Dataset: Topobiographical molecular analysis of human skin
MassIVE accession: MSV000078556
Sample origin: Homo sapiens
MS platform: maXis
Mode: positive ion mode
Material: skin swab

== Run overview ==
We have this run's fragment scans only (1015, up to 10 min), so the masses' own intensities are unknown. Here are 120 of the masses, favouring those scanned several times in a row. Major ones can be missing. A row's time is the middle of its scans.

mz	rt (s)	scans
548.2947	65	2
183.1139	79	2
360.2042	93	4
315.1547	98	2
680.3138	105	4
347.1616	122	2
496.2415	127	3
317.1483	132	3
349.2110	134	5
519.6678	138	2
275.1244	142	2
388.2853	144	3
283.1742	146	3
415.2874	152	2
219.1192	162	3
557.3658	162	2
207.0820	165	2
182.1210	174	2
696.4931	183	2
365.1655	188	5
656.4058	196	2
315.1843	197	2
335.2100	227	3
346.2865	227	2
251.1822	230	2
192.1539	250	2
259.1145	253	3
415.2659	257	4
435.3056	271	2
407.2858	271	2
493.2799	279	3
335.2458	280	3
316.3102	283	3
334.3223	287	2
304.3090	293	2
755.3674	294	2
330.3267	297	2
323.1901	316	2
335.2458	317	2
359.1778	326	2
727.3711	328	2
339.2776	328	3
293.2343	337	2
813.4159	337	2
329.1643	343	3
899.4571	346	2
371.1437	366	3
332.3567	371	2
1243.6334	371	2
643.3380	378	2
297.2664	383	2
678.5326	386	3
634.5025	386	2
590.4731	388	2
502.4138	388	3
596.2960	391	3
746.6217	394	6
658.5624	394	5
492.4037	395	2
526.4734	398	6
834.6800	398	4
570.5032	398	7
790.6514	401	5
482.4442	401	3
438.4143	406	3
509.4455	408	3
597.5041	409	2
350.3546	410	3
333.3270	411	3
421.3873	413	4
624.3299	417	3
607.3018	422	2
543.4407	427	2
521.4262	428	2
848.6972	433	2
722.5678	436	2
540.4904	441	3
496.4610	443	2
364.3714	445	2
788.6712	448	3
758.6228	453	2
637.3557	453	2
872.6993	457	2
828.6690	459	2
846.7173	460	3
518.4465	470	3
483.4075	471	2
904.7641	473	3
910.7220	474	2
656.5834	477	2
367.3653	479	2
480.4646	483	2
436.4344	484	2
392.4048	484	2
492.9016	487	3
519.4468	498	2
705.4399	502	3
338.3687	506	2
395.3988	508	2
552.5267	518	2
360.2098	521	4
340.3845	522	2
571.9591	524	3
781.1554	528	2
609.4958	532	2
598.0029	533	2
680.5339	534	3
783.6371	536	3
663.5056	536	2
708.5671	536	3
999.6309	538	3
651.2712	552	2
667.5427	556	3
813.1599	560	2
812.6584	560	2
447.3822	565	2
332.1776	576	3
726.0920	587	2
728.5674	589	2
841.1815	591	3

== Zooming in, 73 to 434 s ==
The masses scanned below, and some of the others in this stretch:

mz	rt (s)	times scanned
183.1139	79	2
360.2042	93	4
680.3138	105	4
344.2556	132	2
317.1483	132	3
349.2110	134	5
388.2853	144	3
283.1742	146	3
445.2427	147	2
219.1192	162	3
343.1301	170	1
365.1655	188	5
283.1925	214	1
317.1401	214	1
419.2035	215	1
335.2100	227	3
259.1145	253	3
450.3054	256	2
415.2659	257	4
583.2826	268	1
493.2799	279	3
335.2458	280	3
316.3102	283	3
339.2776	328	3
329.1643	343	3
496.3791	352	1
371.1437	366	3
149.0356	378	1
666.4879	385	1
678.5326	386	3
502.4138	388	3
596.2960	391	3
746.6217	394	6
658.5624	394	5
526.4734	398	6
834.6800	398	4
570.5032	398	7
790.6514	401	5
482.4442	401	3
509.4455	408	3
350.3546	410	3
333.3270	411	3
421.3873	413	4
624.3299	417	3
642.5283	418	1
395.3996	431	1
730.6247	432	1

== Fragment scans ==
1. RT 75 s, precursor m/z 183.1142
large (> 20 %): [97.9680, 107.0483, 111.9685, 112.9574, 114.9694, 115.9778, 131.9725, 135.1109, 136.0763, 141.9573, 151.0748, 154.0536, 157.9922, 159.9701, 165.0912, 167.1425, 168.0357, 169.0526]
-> Best ion formula, uncertain: C9H15N2O2+. Possibly formed in the source.

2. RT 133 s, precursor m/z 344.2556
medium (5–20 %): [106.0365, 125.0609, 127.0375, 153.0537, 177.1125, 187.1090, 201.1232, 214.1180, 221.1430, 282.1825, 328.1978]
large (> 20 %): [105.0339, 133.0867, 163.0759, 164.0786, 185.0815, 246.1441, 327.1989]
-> Best ion formula, uncertain: C22H34NO2+. This scan alone may not settle the call. Estimated probability 0.74.

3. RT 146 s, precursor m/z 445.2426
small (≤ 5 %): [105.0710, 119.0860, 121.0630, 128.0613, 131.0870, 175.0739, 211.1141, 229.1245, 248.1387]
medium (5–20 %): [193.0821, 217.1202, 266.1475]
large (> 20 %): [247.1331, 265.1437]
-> Fragments: 265.1437 C15H21O4+, 217.1202 C14H17O2+, 119.0860 C9H11+. Best ion formula, uncertain: C22H37O9+. Estimated probability 0.65.

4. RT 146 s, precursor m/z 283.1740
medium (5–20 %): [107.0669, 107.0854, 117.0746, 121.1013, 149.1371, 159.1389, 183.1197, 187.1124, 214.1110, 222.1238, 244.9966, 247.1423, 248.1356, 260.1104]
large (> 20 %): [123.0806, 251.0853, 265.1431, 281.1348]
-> Best ion formula, uncertain: C12H27O7+. The call may need more than this one scan.

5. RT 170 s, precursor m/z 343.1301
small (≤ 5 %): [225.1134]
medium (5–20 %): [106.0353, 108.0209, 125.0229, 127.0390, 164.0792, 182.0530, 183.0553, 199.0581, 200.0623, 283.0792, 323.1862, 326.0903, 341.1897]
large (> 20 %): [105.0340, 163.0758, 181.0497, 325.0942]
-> Best ion formula, uncertain: C13H24N2NaO5S+. The call may need more than this one scan. Estimated probability 0.62.

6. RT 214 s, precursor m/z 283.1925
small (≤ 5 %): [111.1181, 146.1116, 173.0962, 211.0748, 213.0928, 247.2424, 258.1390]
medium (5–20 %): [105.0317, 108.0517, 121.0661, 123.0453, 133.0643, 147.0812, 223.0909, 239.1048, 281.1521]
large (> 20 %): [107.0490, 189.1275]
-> Best ion formula, uncertain: C16H27O4+. This scan alone may not settle the call. Estimated probability 0.59.

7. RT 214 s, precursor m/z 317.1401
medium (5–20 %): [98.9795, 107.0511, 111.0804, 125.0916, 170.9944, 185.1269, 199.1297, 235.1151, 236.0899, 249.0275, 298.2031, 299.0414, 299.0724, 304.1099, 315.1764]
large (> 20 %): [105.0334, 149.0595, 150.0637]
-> Best ion formula, uncertain: C18H21O5+. Possibly formed in the source. Estimated probability 0.61.

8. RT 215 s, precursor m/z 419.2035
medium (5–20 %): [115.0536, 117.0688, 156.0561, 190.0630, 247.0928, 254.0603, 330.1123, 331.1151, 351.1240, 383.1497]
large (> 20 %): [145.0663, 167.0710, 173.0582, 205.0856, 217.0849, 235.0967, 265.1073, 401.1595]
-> Reads as metal adduct ion. Estimated probability 0.56.

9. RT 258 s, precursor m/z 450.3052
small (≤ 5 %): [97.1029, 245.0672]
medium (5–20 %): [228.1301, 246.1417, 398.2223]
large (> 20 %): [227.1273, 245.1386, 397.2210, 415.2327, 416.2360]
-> Peaks explained: 245.1386 C12H21O5+, 227.1273 C12H19O4+. Best ion formula, uncertain: C22H44NO8+. Some main peaks are unassigned, so the spectrum may be mixed.

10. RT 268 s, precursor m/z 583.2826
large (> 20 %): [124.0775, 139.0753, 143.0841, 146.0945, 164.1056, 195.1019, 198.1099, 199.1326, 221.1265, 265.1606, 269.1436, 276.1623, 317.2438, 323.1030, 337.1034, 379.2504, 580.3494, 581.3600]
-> Best ion formula, uncertain: C38H40NaO4+. This ion alone may not settle the call.

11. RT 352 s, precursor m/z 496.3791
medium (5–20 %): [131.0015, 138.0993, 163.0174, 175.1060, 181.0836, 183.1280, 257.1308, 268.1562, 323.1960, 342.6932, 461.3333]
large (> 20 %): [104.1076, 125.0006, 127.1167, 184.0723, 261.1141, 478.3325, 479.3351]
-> Assigned product ions: 184.0723 C5H15NO4P+, 125.0006 C2H6O4P+, 104.1076 C5H14NO+. Best ion formula, uncertain: C25H55NO6P+.

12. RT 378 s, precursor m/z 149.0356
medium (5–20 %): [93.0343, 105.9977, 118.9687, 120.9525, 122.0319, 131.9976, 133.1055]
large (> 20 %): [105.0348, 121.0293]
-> Best ion formula, uncertain: C7H5N2O2+. This scan alone may not settle the call.

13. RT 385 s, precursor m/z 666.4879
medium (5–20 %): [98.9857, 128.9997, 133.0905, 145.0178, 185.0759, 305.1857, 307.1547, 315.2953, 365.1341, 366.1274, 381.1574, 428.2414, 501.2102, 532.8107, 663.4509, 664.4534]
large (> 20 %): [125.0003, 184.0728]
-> Probably LPC 30:4, C38H70NO7P, as [M+H-H2O]+. Estimated probability 0.75.

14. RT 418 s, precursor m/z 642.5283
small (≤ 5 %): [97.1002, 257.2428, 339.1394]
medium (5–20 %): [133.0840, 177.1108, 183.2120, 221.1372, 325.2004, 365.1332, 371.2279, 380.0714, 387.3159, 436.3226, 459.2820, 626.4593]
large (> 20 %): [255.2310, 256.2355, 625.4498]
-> Assigned product ions: 436.3226 C22H46NO7+, 325.2004 C18H29O5+, 255.2310 C16H31O2+. Best ion formula, uncertain: C37H72NO7+. Estimated probability 0.60.
Ranked candidates for C37H68O7 [M+NH4]+: 0.04 Squamoxinone, CCCCCCCCCCCCC(O)C1CCC(C(O)CCCCCC(O)CCCCCCC2CC(CC(C)=O)C(=O)O2)O1; 0.04 Annomontacin, CCCCCCCCCCCCC(O)C1CCC(C(O)CCCCCCC(O)CCCCCC(O)CC2=CC(C)OC2=O)O1; 0.04 Rollinecin a, CCCCCCCCCCCCC(O)C1CCC(C(O)CCC(O)CCCCCCCCCC(O)CC2=CC(C)OC2=O)O1; 0.88 none of these

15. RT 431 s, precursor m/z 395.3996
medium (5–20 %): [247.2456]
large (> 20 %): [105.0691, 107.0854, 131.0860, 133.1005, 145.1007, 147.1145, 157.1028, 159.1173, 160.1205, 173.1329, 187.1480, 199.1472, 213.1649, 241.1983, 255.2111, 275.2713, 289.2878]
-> Assigned product ions: 159.1173 C12H15+, 145.1007 C11H13+, 133.1005 C10H13+, 131.0860 C10H11+. Best ion formula, uncertain: C25H51N2O+.

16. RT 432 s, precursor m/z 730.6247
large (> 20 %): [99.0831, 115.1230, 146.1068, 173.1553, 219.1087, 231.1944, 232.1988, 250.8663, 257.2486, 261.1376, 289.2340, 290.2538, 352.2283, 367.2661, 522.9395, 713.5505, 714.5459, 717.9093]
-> Best ion formula, uncertain: C42H84NO8+. This ion alone may not settle the call.

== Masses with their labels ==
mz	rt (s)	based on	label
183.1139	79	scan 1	tentatively C9H15N2O2+
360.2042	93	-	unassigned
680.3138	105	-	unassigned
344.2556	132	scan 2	tentatively C22H34NO2+
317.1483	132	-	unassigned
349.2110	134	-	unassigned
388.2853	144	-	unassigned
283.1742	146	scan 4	tentatively C12H27O7+
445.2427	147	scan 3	tentatively C22H37O9+
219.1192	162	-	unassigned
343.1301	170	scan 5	tentatively C13H24N2NaO5S+
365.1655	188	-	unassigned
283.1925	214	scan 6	tentatively C16H27O4+
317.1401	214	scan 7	tentatively C18H21O5+
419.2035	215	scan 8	probably a metal adduct ion
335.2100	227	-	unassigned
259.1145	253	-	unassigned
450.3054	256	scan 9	tentatively C22H44NO8+ (the spectrum may be mixed)
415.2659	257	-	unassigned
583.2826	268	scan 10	tentatively C38H40NaO4+
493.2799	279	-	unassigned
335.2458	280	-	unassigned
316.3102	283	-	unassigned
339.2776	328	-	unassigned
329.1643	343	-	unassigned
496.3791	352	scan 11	tentatively C25H55NO6P+
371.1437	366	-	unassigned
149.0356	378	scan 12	tentatively C7H5N2O2+
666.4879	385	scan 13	likely LPC 30:4, C38H70NO7P [M+H-H2O]+
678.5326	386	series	probably a PEG-type polymer or detergent, in a series 44.026 Da apart in neutral mass
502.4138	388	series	probably a PEG-type polymer or detergent, in a series 44.026 Da apart in neutral mass
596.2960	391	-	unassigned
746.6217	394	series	probably a PEG-type polymer or detergent, in a series 44.026 Da apart in neutral mass
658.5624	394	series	probably a PEG-type polymer or detergent, in a series 44.026 Da apart in neutral mass
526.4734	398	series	probably a PEG-type polymer or detergent, in a series 44.026 Da apart in neutral mass
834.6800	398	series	probably a PEG-type polymer or detergent, in a series 44.026 Da apart in neutral mass
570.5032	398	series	probably a PEG-type polymer or detergent, in a series 44.026 Da apart in neutral mass
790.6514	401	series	probably a PEG-type polymer or detergent, in a series 44.026 Da apart in neutral mass
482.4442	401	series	probably a PEG-type polymer or detergent, in a series 44.026 Da apart in neutral mass
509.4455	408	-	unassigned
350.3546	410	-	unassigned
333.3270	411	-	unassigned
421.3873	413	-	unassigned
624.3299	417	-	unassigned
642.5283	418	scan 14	tentatively C37H72NO7+
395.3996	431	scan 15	tentatively C25H51N2O+
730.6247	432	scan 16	tentatively C42H84NO8+